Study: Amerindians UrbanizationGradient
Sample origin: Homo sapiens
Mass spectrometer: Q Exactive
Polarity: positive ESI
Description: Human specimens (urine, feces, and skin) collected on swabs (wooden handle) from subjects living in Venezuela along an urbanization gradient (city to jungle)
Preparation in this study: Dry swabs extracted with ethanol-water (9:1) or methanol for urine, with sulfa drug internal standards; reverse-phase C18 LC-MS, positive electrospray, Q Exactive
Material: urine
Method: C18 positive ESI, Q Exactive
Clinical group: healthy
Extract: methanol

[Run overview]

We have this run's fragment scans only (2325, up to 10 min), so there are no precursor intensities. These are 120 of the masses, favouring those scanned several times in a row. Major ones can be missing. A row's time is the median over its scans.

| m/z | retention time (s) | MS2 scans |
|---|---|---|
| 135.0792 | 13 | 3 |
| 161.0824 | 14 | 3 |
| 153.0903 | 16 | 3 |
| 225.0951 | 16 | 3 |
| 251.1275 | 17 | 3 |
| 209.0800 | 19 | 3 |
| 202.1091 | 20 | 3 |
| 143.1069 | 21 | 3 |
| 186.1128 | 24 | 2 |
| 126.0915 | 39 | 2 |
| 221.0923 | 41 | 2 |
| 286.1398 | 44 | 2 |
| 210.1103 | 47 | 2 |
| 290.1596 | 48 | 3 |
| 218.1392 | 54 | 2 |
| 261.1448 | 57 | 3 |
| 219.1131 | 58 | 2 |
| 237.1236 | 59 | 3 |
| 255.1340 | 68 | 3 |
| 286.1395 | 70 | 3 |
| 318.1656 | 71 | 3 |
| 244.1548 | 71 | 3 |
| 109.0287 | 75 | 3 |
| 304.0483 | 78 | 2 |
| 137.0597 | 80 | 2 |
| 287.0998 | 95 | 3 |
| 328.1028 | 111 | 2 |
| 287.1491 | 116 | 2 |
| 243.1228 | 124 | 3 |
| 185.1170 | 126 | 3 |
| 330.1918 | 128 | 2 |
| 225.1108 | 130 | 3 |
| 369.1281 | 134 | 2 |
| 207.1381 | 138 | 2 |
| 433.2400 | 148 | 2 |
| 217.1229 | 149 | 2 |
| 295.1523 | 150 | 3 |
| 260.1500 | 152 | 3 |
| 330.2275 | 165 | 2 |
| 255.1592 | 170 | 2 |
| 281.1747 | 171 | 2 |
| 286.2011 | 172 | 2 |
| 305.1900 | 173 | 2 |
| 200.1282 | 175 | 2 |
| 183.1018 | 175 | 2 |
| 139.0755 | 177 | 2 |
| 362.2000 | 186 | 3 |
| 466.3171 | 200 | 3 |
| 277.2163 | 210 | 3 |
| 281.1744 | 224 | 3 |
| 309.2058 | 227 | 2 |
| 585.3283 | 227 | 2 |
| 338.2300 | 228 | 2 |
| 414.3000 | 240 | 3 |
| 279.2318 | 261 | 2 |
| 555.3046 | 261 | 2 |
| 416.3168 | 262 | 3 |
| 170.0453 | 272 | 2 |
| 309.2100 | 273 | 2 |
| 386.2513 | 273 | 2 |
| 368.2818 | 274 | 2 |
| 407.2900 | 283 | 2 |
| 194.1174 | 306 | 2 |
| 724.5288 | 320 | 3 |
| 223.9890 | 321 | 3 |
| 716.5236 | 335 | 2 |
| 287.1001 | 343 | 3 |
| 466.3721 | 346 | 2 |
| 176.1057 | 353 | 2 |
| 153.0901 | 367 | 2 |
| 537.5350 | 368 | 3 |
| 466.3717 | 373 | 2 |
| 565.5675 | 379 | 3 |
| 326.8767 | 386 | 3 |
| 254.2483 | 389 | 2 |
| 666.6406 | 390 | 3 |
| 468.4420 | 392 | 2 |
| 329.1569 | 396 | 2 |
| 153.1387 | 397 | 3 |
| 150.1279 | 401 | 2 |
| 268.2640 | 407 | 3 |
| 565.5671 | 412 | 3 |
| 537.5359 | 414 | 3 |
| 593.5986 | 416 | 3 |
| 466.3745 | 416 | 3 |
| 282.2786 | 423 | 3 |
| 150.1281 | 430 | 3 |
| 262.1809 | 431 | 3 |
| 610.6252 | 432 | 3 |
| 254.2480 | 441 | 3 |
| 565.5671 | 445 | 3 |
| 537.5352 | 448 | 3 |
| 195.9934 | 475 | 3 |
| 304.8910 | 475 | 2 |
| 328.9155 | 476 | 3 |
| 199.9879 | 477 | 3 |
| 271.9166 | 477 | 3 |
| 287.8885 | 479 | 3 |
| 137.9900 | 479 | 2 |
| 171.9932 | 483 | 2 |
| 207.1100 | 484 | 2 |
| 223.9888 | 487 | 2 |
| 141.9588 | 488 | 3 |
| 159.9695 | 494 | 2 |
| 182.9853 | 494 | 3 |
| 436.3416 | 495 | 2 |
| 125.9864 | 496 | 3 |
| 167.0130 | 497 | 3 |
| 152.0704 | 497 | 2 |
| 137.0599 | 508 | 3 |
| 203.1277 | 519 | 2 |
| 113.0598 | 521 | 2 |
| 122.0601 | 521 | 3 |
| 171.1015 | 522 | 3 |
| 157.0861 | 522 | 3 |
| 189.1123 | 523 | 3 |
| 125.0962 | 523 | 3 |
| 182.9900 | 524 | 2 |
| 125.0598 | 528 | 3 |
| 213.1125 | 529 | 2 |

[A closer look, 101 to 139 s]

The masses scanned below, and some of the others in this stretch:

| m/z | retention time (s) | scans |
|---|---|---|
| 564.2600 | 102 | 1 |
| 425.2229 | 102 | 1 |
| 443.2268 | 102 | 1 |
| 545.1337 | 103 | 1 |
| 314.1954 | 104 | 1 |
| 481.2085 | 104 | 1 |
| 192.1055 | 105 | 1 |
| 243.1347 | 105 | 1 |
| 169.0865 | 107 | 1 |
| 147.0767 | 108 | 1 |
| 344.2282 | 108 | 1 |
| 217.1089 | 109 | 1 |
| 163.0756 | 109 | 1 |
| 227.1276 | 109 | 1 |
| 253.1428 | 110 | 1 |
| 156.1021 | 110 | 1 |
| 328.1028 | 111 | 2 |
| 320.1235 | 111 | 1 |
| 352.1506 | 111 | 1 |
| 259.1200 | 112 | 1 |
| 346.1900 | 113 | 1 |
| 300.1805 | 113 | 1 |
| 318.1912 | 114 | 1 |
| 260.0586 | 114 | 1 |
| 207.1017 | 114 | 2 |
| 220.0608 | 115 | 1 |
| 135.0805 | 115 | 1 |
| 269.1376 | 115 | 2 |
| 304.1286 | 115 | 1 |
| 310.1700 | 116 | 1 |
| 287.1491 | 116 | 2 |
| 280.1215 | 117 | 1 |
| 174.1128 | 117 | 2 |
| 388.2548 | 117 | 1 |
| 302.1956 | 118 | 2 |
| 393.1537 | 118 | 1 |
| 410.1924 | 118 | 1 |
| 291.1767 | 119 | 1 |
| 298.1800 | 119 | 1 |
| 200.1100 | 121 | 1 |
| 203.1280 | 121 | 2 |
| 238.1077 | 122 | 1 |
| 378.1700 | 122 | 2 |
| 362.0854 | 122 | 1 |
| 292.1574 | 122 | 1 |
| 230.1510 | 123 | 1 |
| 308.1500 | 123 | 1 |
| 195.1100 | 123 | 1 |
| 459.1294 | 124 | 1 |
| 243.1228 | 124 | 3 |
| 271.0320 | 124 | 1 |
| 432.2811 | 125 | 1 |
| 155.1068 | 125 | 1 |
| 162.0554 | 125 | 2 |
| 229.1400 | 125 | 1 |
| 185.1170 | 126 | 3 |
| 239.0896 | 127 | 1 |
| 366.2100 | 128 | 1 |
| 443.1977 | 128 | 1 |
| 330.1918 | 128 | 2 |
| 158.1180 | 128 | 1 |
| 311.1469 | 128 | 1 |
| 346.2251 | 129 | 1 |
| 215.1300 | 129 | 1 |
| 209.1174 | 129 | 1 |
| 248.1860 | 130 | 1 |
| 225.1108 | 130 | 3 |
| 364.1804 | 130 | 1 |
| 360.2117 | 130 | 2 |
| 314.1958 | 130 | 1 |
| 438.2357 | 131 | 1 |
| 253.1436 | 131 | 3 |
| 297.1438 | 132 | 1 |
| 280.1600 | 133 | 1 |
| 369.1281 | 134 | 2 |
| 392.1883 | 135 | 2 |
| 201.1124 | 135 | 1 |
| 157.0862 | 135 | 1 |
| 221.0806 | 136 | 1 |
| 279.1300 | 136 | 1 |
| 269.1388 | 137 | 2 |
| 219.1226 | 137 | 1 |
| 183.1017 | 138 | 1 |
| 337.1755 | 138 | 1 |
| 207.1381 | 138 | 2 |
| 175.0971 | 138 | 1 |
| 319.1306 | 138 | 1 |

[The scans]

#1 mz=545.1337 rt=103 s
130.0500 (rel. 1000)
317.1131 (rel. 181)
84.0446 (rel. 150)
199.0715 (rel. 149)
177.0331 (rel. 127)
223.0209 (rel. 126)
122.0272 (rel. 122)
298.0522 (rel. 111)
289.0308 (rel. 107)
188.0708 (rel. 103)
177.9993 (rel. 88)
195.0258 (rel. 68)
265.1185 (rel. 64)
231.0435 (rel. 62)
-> Ion C21H29N4O9S2+, likely [M+H]+ of C21H28N4O9S2; structure open. (p = 0.99). Class: Carboxylic acids and derivatives.
Possible structures for C21H28N4O9S2 [M+H]+ (probability):
- 0.20 NC(CSSCC(NC(=O)CCC(NC(=O)Cc1ccccc1)C(=O)O)C(=O)NCC(=O)O)C(=O)O (in silico)
- 0.80 something else
Peaks:
- 84.0446: C4H6NO+
- 122.0272: C3H8NO2S+
- 130.0500: C5H8NO3+
- 188.0708: C11H10NO2+
- 199.0715: C8H11N2O4+
- 265.1185: C13H17N2O4+

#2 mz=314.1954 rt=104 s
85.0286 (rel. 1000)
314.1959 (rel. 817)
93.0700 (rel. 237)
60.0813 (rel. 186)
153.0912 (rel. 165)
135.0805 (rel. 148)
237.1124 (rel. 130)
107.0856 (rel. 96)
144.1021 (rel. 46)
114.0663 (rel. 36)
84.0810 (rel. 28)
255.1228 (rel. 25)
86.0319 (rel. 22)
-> Level 3: CAR 9:2;O | C16H27NO5 | [M+H]+. Only the carbons, unsaturation and extra oxygens of the chain are known.
Peaks:
- 60.0813: C3H10N+
- 85.0286: C4H5O2+
- 93.0700: C7H9+
- 107.0856: C8H11+
- 135.0805: C9H11O+
- 144.1021: C7H14NO2+
- 153.0912: C9H13O2+
- 237.1124: C13H17O4+
- 314.1959: precursor

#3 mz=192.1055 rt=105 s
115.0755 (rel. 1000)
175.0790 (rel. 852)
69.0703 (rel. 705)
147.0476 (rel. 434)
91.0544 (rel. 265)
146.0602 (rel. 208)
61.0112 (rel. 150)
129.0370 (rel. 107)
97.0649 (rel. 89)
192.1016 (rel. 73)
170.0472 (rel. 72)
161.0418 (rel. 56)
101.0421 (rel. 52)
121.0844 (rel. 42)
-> Ion formula C8H18NO2S+; adduct and structure open. (p = 1.00).
Peaks:
- 61.0112: C2H5S+
- 69.0703: C5H9+
- 91.0544: C7H7+
- 97.0649: C6H9O+
- 101.0421: C5H9S+ (C3H9NO2 lost)
- 115.0755: C6H11O2+ (C2H7NS lost)
- 129.0370: C6H9OS+
- 147.0476: C6H11O2S+ (C2H7N lost)
- 175.0790: C8H15O2S+ (NH3 lost)

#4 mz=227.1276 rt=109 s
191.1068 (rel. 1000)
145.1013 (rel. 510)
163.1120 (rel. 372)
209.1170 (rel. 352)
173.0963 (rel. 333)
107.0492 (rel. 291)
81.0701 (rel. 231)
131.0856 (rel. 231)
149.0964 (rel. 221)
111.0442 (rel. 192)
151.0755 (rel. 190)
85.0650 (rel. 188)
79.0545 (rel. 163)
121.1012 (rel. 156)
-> Neutral losses: H2O to 209.1170, 2 H2O to 191.1068, 3 H2O to 173.0963, CH2O2 + H2O to 163.1120. By mass alone: 121.1012 C9H13+, 81.0701 C6H9+, 79.0545 C6H7+.

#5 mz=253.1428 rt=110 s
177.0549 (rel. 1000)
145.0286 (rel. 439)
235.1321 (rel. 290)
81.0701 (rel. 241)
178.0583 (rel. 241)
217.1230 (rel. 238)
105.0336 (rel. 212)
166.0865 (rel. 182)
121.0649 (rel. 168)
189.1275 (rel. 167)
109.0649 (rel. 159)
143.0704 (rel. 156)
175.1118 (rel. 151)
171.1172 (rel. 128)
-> Ion C14H21O4+, likely [M+H]+ of C14H20O4; structure open. (p = 0.88).
Peaks:
- 81.0701: C6H9+
- 105.0336: C7H5O+
- 109.0649: C7H9O+
- 121.0649: C8H9O+
- 143.0704: C7H11O3+
- 171.1172: C13H15+
- 175.1118: C12H15O+ (C2H6O3 lost)
- 189.1275: C13H17O+ (CH2O2 + H2O lost)
- 217.1230: C14H17O2+ (2 H2O lost)
- 235.1321: C14H19O3+ (H2O lost)

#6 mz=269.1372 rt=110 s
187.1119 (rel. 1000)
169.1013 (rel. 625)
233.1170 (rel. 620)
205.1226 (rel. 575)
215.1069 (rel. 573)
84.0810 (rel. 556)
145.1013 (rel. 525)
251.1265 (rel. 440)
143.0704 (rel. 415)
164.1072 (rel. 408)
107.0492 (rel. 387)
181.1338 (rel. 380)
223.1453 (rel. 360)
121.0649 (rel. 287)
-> Neutral losses: H2O to 251.1265, 2 H2O to 233.1170, 3 H2O to 215.1069. By mass alone: 169.1013 C13H13+, 145.1013 C11H13+, 84.0810 C5H10N+.

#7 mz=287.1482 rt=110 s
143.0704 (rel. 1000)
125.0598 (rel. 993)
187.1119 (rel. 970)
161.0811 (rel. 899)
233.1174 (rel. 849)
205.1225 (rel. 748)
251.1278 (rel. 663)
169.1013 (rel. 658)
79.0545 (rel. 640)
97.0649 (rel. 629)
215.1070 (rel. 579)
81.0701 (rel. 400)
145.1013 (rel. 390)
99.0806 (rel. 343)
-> Ion formula probably C14H23O6+. Another ion of the same compound would help confirm this. (p = 0.79).
Peaks:
- 79.0545: C6H7+
- 81.0701: C6H9+
- 97.0649: C6H9O+
- 99.0806: C6H11O+
- 125.0598: C7H9O2+
- 143.0704: C7H11O3+
- 145.1013: C11H13+
- 161.0811: C7H13O4+
- 169.1013: C13H13+
- 187.1119: C13H15O+
- 205.1225: C13H17O2+
- 215.1070: C14H15O2+
- 233.1174: C14H17O3+ (3 H2O lost)
- 251.1278: C14H19O4+ (2 H2O lost)

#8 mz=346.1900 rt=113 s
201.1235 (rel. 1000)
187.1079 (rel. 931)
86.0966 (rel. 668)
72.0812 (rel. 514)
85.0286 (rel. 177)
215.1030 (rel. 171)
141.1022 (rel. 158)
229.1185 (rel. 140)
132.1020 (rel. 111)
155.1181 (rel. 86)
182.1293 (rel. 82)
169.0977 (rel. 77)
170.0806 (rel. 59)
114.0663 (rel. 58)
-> By mass alone: 86.0966 C5H12N+, 85.0286 C4H5O2+, 72.0812 C4H10N+.

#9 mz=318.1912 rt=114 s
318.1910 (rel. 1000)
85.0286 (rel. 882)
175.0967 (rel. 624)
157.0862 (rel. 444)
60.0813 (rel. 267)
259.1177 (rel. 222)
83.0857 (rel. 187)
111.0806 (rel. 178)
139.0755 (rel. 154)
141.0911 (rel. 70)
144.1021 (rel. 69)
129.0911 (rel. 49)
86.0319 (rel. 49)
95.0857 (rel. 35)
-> Tentatively the lipid CAR 8:1;O2 (C15H27NO6, [M+H]+). (p = 0.52).
Peaks:
- 60.0813: C3H10N+
- 83.0857: C6H11+
- 85.0286: C4H5O2+
- 95.0857: C7H11+
- 111.0806: C7H11O+
- 129.0911: C7H13O2+
- 139.0755: C8H11O2+
- 141.0911: C8H13O2+
- 144.1021: C7H14NO2+
- 157.0862: C8H13O3+
- 175.0967: C8H15O4+
- 259.1177: C12H19O6+ (C3H9N lost)
- 318.1910: precursor

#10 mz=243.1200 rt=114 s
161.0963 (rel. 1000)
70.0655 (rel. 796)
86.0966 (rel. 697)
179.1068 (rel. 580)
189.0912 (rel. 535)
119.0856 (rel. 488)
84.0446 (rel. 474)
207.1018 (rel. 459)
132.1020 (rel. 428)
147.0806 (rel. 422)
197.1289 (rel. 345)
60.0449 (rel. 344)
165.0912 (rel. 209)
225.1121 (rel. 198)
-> By mass alone: 119.0856 C9H11+, 86.0966 C5H12N+, 84.0446 C4H6NO+, 60.0449 C2H6NO+.

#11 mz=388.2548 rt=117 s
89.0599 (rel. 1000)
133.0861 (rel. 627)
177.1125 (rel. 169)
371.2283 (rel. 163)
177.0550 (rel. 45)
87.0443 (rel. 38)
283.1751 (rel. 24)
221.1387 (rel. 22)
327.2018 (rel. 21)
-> Likely Octaethylene glycol, OCCOCCOCCOCCOCCOCCOCCOCCO (C16H34O9, [M+NH4]+). (p = 0.75). Class: Organooxygen compounds.
Possible structures for C16H34O9 [M+NH4]+ (probability):
- 0.75 Octaethylene glycol, OCCOCCOCCOCCOCCOCCOCCOCCO
- 0.25 something else
Peaks:
- 89.0599: C4H9O2+ from *CCOCCO
- 133.0861: C6H13O3+ from *CCOCCOCCO
- 177.0550: C10H9O3+
- 177.1125: C8H17O4+ from *CCOCCOCCOCCO
- 371.2283: C16H35O9+ (NH3 lost)

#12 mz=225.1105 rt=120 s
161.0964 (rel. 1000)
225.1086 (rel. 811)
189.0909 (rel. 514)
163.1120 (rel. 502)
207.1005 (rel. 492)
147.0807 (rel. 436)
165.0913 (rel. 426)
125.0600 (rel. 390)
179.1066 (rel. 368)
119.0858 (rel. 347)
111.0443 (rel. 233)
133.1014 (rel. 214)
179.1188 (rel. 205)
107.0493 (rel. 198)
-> Neutral losses: H2O to 207.1005. By mass alone: 133.1014 C10H13+, 119.0858 C9H11+.

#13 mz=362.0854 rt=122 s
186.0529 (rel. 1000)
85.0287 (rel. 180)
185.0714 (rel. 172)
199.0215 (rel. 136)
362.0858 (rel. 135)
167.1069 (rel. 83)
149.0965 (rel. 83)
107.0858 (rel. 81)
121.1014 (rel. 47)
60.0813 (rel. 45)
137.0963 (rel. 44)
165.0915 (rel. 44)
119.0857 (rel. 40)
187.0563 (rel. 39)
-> Ion C15H17NNaO8+, likely [M+Na]+ of C15H17NO8; structure open. (p = 0.80).
Peaks:
- 60.0813: C3H10N+
- 85.0287: C4H5O2+
- 107.0858: C8H11+
- 119.0857: C9H11+
- 121.1014: C9H13+
- 137.0963: C9H13O+
- 149.0965: C10H13O+
- 165.0915: C10H13O2+
- 167.1069: C10H15O2+
- 186.0529: C9H9NNaO2+
- 199.0215: C6H8NaO6+
- 362.0858: precursor

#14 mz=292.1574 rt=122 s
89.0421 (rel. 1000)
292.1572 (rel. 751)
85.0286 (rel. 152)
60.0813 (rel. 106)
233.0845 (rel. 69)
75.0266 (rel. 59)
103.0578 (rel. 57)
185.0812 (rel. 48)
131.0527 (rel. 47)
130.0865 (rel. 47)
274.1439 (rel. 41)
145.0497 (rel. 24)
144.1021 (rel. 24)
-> Ion formula probably C13H26NO4S+. A better scan would help confirm this. (p = 0.77).
Peaks:
- 60.0813: C3H10N+
- 75.0266: C3H7S+
- 85.0286: C4H5O2+
- 89.0421: C4H9S+
- 103.0578: C5H11S+
- 130.0865: C6H12NO2+
- 131.0527: C6H11OS+
- 185.0812: C9H13O4+
- 233.0845: C10H17O4S+ (C3H9N lost)
- 292.1572: precursor

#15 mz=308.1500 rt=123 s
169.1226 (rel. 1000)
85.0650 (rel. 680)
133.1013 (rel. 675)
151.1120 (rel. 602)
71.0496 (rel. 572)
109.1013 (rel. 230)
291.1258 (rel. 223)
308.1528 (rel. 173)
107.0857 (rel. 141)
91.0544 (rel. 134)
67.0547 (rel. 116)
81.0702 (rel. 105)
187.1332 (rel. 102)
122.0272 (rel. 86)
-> Ion formula probably C16H22NO5+. A better scan would help confirm this. (p = 0.74).
Peaks:
- 67.0547: C5H7+
- 71.0496: C4H7O+
- 81.0702: C6H9+
- 85.0650: C5H9O+
- 91.0544: C7H7+
- 107.0857: C8H11+
- 109.1013: C8H13+
- 133.1013: C10H13+
- 151.1120: C10H15O+
- 169.1226: C10H17O2+
- 187.1332: C10H19O3+
- 308.1528: precursor

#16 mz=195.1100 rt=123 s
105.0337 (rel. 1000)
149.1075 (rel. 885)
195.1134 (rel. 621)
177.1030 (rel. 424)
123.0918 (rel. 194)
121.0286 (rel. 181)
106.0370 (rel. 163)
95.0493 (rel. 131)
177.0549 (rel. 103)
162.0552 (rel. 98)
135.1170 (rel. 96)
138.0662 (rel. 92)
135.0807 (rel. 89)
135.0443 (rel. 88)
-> Ion C10H15N2O2+, likely [M+H]+ of C10H14N2O2; structure open. (p = 0.85).
Peaks:
- 95.0493: C6H7O+
- 105.0337: C7H5O+ (C3H10N2O lost)
- 121.0286: C7H5O2+ (C3H10N2 lost)
- 123.0918: C7H11N2+ (C3H4O2 lost)
- 135.0443: C8H7O2+ (C2H8N2 lost)
- 135.0807: C9H11O+ (CH4N2O lost)
- 149.1075: C9H13N2+ (CH2O2 lost)
- 177.1030: C10H13N2O+ (H2O lost)
- 195.1134: precursor

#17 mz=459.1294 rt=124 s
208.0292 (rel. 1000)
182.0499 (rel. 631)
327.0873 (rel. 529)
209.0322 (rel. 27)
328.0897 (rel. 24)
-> Likely CSc1nc(NC(=O)NC(C(=O)O)C(C)O)c2ncn(C3OC(CO)C(O)C3O)c2n1 (C16H22N6O8S, [M+H]+). (p = 0.74). Class: Purine nucleosides.
Possible structures for C16H22N6O8S [M+H]+ (probability):
- 0.74 CSc1nc(NC(=O)NC(C(=O)O)C(C)O)c2ncn(C3OC(CO)C(O)C3O)c2n1
- 0.26 something else
Peaks:
- 182.0499: C6H8N5S+
- 208.0292: C7H6N5OS+
- 327.0873: C11H15N6O4S+ from *n1cnc2c(NC(=O)NC(C(=O)O)C(C)O)nc(SC)nc21

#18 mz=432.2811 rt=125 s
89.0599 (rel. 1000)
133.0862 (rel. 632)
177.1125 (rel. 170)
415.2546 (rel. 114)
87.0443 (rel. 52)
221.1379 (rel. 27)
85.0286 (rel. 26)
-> Likely Nonaethylene glycol, OCCOCCOCCOCCOCCOCCOCCOCCOCCO (C18H38O10, [M+NH4]+). (p = 0.88). Class: Organooxygen compounds.
Possible structures for C18H38O10 [M+NH4]+ (probability):
- 0.88 Nonaethylene glycol, OCCOCCOCCOCCOCCOCCOCCOCCOCCO
- 0.12 something else
Peaks:
- 87.0443: C4H7O2+
- 89.0599: C4H9O2+ from *CCOCCO
- 133.0862: C6H13O3+ from *CCOCCOCCO
- 177.1125: C8H17O4+ from *CCOCCOCCOCCO
- 415.2546: C18H39O10+ (NH3 lost)

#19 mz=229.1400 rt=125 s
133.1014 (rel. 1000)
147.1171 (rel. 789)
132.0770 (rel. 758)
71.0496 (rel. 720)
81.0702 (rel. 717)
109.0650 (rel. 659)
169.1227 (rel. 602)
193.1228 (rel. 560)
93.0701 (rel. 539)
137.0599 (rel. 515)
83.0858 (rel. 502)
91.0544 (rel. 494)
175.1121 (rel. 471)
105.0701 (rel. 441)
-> No annotation.

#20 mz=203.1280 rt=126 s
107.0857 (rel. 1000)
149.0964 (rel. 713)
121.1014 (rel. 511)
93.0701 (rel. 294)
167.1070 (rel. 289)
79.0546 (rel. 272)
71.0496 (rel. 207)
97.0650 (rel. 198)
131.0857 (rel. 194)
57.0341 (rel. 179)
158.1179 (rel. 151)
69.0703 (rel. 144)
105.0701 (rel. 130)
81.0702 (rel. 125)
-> Neutral losses: 2 H2O to 167.1070, 3 H2O to 149.0964. By mass alone: 158.1179 C8H16NO2+, 81.0702 C6H9+, 71.0496 C4H7O+, 69.0703 C5H9+, 57.0341 C3H5O+.

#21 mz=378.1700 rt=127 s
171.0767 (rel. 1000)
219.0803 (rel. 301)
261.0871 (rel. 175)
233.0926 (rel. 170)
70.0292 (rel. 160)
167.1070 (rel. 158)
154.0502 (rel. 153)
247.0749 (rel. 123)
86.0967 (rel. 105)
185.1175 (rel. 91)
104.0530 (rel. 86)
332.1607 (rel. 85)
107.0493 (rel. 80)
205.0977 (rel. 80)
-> Ion formula probably C15H28N3O6S+. (p = 0.51).
Peaks:
- 70.0292: C3H4NO+
- 86.0967: C5H12N+
- 104.0530: C4H10NS+
- 107.0493: C7H7O+
- 154.0502: C7H8NO3+
- 167.1070: C10H15O2+
- 171.0767: C7H11N2O3+
- 185.1175: C10H17O3+
- 205.0977: C11H13N2O2+
- 219.0803: C8H15N2O3S+
- 233.0926: C12H13N2O3+
- 247.0749: C9H15N2O4S+

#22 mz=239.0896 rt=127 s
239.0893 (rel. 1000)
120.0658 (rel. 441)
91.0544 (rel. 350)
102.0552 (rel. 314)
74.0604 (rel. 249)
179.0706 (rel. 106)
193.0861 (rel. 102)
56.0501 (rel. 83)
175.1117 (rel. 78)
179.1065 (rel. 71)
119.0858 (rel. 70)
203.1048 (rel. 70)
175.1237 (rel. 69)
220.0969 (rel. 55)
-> Ion formula C10H16NaO5+; adduct and structure open. Another ion of the same compound would help confirm this.

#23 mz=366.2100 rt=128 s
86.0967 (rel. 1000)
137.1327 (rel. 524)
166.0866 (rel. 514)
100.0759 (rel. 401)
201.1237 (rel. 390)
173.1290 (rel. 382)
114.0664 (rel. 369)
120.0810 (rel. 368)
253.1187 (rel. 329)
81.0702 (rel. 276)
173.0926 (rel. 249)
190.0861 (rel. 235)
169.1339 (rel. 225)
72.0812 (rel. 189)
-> By mass alone: 137.1327 C10H17+, 120.0810 C8H10N+, 86.0967 C5H12N+, 81.0702 C6H9+, 72.0812 C4H10N+.

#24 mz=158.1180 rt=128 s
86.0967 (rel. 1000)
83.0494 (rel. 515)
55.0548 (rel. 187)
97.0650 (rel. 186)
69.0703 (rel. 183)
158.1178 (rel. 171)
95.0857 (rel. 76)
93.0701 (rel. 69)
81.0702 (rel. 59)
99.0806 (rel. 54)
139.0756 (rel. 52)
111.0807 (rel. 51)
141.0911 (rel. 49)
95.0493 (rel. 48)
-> Ion formula C8H16NO2+; adduct and structure open. (p = 0.99).
Peaks:
- 55.0548: C4H7+
- 69.0703: C5H9+ (C3H7NO2 lost)
- 81.0702: C6H9+ (C2H7NO2 lost)
- 83.0494: C5H7O+ (C3H9NO lost)
- 86.0967: C5H12N+ (C3H4O2 lost)
- 93.0701: C7H9+
- 95.0493: C6H7O+
- 95.0857: C7H11+ (CH5NO2 lost)
- 97.0650: C6H9O+ (C2H7NO lost)
- 99.0806: C6H11O+ (C2H5NO lost)
- 111.0807: C7H11O+ (CH5NO lost)
- 141.0911: C8H13O2+ (NH3 lost)
- 158.1178: precursor

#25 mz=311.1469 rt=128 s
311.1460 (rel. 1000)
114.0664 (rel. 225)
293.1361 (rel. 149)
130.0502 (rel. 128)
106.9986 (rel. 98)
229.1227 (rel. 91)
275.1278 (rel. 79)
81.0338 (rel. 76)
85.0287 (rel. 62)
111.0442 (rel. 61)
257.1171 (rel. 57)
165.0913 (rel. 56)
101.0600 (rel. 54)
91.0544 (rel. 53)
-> Neutral losses: H2O to 293.1361. By mass alone: 130.0502 C5H8NO3+, 101.0600 C5H9O2+, 91.0544 C7H7+, 85.0287 C4H5O2+, 81.0338 C5H5O+.

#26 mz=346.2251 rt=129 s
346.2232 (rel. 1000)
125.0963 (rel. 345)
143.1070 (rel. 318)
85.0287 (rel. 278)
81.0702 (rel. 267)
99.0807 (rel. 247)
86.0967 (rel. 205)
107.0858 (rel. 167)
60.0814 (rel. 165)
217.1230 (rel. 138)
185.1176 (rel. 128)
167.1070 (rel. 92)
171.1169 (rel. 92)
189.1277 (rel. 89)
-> Ion C17H32NO6+, likely [M+H]+ of C17H31NO6; structure open. (p = 0.77). Class: Fatty Acyls.
Peaks:
- 60.0814: C3H10N+
- 81.0702: C6H9+
- 85.0287: C4H5O2+
- 86.0967: C5H12N+
- 99.0807: C6H11O+
- 107.0858: C8H11+
- 125.0963: C8H13O+
- 143.1070: C8H15O2+
- 167.1070: C10H15O2+
- 171.1169: C13H15+
- 185.1176: C10H17O3+
- 189.1277: C13H17O+
- 217.1230: C14H17O2+
- 346.2232: precursor

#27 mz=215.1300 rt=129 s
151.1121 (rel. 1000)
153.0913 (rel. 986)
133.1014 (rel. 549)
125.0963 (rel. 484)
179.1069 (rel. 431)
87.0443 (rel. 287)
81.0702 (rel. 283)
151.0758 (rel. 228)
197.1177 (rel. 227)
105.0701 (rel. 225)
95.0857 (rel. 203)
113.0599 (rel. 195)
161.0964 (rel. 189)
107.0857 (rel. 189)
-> Ion formula C11H19O4+; adduct and structure open. (p = 0.92).
Peaks:
- 81.0702: C6H9+
- 87.0443: C4H7O2+
- 95.0857: C7H11+
- 105.0701: C8H9+
- 107.0857: C8H11+
- 113.0599: C6H9O2+
- 125.0963: C8H13O+ (C3H6O3 lost)
- 133.1014: C10H13+
- 151.0758: C9H11O2+
- 151.1121: C10H15O+ (CH2O2 + H2O lost)
- 153.0913: C9H13O2+ (C2H6O2 lost)
- 161.0964: C11H13O+ (3 H2O lost)
- 179.1069: C11H15O2+ (2 H2O lost)
- 197.1177: C11H17O3+ (H2O lost)

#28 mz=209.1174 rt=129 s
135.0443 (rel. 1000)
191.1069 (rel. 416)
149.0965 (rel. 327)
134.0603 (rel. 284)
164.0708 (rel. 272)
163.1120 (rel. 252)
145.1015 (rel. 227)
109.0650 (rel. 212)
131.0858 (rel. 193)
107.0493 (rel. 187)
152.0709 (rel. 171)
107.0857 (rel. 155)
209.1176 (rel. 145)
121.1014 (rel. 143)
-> Ion formula C12H17O3+; adduct and structure open. (p = 0.91).
Peaks:
- 107.0493: C7H7O+
- 107.0857: C8H11+
- 109.0650: C7H9O+
- 121.1014: C9H13+ (C3H4O3 lost)
- 131.0858: C10H11+ (C2H6O3 lost)
- 135.0443: C8H7O2+ (C4H10O lost)
- 145.1015: C11H13+ (CH2O2 + H2O lost)
- 149.0965: C10H13O+ (C2H4O2 lost)
- 163.1120: C11H15O+ (CH2O2 lost)
- 191.1069: C12H15O2+ (H2O lost)
- 209.1176: precursor

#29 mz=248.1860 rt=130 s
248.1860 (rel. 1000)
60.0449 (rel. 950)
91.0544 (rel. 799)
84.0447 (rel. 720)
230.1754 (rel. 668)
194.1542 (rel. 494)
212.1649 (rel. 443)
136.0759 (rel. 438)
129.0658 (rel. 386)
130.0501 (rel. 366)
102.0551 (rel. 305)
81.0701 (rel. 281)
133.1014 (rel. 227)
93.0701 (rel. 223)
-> Tentatively the lipid SPB 12:1;O4 (C12H25NO4, [M+H]+). (p = 0.56).
Peaks:
- 60.0449: C2H6NO+
- 81.0701: C6H9+
- 84.0447: C4H6NO+
- 91.0544: C7H7+
- 93.0701: C7H9+
- 102.0551: C4H8NO2+
- 130.0501: C5H8NO3+
- 133.1014: C10H13+
- 136.0759: C8H10NO+
- 194.1542: C12H20NO+ (3 H2O lost)
- 212.1649: C12H22NO2+ (2 H2O lost)
- 230.1754: C12H24NO3+ (H2O lost)
- 248.1860: precursor

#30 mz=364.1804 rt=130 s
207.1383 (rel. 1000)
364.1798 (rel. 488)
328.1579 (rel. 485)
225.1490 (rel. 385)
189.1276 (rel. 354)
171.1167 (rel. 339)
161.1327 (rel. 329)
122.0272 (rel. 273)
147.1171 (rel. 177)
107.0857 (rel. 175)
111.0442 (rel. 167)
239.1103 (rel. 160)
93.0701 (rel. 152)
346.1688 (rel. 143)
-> Ion C16H30NO6S+, likely [M+H]+ of C16H29NO6S; structure open. (p = 0.95).
Peaks:
- 93.0701: C7H9+
- 107.0857: C8H11+
- 111.0442: C6H7O2+
- 122.0272: C3H8NO2S+
- 147.1171: C11H15+
- 161.1327: C12H17+
- 171.1167: C13H15+
- 189.1276: C13H17O+
- 207.1383: C13H19O2+
- 225.1490: C13H21O3+
- 239.1103: C13H19O2S+
- 328.1579: C16H26NO4S+ (2 H2O lost)
- 346.1688: C16H28NO5S+ (H2O lost)
- 364.1798: precursor

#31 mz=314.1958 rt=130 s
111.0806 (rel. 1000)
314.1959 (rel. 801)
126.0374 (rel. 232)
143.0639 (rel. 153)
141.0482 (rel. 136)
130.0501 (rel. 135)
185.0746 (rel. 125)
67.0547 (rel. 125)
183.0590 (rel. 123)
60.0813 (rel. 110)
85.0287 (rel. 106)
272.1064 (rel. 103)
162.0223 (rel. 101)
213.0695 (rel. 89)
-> Ion formula probably C16H28NO5+. A better scan would help confirm this. (p = 0.69).
Peaks:
- 60.0813: C3H10N+
- 67.0547: C5H7+
- 85.0287: C4H5O2+
- 111.0806: C7H11O+
- 130.0501: C5H8NO3+
- 314.1959: precursor

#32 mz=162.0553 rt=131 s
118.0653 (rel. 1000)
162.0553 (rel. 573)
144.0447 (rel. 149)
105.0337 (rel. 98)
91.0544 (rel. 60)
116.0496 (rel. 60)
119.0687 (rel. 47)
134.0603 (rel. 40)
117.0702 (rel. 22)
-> [M+H]+ of Indole-3-carboxylic acid (C9H7NO2); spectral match. c1[nH]c2ccccc2c1C(=O)O. Class: Organoheterocyclic compounds / Indoles and derivatives.
Peaks:
- 91.0544: C7H7+ (C2HNO2 lost)
- 116.0496: C8H6N+ (CH2O2 lost)
- 118.0653: C8H8N+ (CO2 lost)
- 134.0603: C8H8NO+ (CO lost)
- 144.0447: C9H6NO+ (H2O lost)
- 162.0553: precursor

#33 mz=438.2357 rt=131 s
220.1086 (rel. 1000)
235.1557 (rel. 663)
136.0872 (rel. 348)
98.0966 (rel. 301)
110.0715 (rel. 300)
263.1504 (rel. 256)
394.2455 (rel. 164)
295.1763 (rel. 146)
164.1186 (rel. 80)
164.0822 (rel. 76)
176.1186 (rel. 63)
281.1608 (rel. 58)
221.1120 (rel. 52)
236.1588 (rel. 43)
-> Neutral losses: CO2 to 394.2455, C8H13NO5 to 235.1557. By mass alone: 98.0966 C6H12N+.

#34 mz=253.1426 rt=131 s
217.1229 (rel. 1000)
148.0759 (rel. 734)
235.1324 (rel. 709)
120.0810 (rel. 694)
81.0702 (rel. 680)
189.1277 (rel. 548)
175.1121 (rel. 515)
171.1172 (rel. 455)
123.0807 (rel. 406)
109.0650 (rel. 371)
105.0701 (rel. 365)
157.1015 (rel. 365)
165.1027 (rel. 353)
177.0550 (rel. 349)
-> Neutral losses: H2O to 235.1324, 2 H2O to 217.1229, CH2O2 + H2O to 189.1277. By mass alone: 120.0810 C8H10N+, 105.0701 C8H9+, 81.0702 C6H9+.

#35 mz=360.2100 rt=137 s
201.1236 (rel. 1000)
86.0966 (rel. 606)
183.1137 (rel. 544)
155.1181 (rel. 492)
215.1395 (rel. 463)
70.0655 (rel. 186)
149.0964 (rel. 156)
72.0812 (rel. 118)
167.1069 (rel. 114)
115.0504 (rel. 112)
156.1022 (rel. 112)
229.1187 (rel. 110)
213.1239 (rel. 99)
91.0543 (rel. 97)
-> By mass alone: 115.0504 C4H7N2O2+, 91.0543 C7H7+, 86.0966 C5H12N+, 72.0812 C4H10N+, 70.0655 C4H8N+.

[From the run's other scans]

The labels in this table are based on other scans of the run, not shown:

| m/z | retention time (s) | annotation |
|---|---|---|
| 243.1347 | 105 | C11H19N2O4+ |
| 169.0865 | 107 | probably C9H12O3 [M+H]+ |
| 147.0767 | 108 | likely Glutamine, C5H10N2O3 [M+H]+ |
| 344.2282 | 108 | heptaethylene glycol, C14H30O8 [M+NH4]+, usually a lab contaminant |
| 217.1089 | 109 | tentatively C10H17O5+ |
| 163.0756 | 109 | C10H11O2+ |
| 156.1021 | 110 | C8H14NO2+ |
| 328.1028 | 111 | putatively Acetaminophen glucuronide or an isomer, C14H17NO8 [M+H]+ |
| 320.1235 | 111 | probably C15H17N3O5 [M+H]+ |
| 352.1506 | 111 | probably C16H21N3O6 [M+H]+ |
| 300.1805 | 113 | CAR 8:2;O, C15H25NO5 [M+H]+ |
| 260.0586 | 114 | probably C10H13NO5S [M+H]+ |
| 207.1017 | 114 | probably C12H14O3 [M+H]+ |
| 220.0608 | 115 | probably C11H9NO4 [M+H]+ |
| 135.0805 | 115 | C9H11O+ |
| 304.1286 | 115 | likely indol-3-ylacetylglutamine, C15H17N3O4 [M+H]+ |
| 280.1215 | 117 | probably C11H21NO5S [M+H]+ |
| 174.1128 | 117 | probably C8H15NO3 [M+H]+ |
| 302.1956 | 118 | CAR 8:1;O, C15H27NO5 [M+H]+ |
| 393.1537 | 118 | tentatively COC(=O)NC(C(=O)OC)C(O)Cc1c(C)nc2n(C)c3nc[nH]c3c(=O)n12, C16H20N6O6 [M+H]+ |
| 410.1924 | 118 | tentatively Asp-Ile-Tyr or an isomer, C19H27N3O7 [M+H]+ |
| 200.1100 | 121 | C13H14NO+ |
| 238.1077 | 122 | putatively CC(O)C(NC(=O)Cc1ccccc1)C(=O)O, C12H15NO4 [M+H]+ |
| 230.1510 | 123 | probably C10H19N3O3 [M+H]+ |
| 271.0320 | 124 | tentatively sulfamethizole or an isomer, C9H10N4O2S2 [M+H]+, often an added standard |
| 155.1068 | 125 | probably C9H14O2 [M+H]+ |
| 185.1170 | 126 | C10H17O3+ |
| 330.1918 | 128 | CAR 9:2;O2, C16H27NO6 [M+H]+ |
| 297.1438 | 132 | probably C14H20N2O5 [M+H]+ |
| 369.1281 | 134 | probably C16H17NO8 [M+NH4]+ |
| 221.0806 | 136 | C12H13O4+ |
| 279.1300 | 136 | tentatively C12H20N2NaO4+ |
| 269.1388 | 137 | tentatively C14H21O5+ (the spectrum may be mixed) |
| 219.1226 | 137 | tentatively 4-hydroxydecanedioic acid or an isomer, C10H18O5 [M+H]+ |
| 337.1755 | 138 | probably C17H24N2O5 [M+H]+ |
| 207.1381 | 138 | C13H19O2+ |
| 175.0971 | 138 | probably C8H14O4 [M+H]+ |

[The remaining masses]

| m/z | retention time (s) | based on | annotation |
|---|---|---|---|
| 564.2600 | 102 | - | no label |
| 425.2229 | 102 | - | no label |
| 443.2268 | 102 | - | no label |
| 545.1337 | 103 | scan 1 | probably C21H28N4O9S2 [M+H]+ |
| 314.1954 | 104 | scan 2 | CAR 9:2;O, C16H27NO5 [M+H]+ |
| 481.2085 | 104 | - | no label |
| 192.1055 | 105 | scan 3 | C8H18NO2S+ |
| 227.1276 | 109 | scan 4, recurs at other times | no label (perhaps background, or a peak's tail) |
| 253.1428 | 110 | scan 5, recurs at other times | probably C14H20O4 [M+H]+ (perhaps background, or a peak's tail) |
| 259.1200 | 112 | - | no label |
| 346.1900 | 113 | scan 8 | no label |
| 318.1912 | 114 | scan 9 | tentatively CAR 8:1;O2, C15H27NO6 [M+H]+ |
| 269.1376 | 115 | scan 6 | no label |
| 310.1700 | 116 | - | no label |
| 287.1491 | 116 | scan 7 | tentatively C14H23O6+ |
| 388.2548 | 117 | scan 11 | likely Octaethylene glycol, C16H34O9 [M+NH4]+, usually a lab contaminant |
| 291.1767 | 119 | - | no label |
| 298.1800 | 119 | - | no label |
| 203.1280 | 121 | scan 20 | no label |
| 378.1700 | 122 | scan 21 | tentatively C15H28N3O6S+ |
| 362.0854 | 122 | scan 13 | probably C15H17NO8 [M+Na]+ |
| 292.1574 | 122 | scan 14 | tentatively C13H26NO4S+ |
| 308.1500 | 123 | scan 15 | tentatively C16H22NO5+ |
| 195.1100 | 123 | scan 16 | probably C10H14N2O2 [M+H]+ |
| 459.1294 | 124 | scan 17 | likely CSc1nc(NC(=O)NC(C(=O)O)C(C)O)c2ncn(C3OC(CO)C(O)C3O)c2n1, C16H22N6O8S [M+H]+ |
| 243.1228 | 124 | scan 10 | no label |
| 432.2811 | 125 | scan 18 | likely Nonaethylene glycol, C18H38O10 [M+NH4]+, usually a lab contaminant |
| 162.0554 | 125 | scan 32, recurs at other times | putatively Indole-3-carboxylic acid, C9H7NO2 [M+H]+ (perhaps background, or a peak's tail) |
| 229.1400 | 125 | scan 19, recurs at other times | no label (perhaps background, or a peak's tail) |
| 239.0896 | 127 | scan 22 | probably C10H16NaO5+ |
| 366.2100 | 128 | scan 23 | no label |
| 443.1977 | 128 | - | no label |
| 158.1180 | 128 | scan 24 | C8H16NO2+ |
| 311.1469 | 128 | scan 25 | no label |
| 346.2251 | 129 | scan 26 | probably C17H31NO6 [M+H]+ |
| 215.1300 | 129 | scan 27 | C11H19O4+ |
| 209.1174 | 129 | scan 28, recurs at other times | C12H17O3+ (perhaps background, or a peak's tail) |
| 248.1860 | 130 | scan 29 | tentatively SPB 12:1;O4, C12H25NO4 [M+H]+ |
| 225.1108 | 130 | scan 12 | no label |
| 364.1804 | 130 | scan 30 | probably C16H29NO6S [M+H]+ |
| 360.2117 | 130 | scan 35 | no label |
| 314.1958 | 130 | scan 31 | tentatively C16H28NO5+ |
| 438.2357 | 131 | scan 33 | no label |
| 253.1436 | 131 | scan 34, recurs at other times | no label (perhaps background, or a peak's tail) |
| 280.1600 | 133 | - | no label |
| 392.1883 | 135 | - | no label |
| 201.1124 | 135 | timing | probably [M+H-H2O]+ of the molecule that gives 219.1226 (tentatively 4-hydroxydecanedioic acid or an isomer) |
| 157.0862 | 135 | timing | probably [M+H-H2O]+ of the molecule that gives 175.0971 (C8H14O4) |
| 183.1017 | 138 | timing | probably [M+H-2H2O]+ of the molecule that gives 219.1226 (tentatively 4-hydroxydecanedioic acid or an isomer) |
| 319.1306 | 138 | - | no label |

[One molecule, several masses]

- At 137 s, 3 masses probably come from one molecule, tentatively 4-hydroxydecanedioic acid or an isomer (C10H18O5): 219.1226 [M+H]+, 201.1124 [M+H-H2O]+ and 183.1017 [M+H-2H2O]+.
- At 138 s, 2 masses probably come from one molecule, C8H14O4: 175.0971 [M+H]+ and 157.0862 [M+H-H2O]+.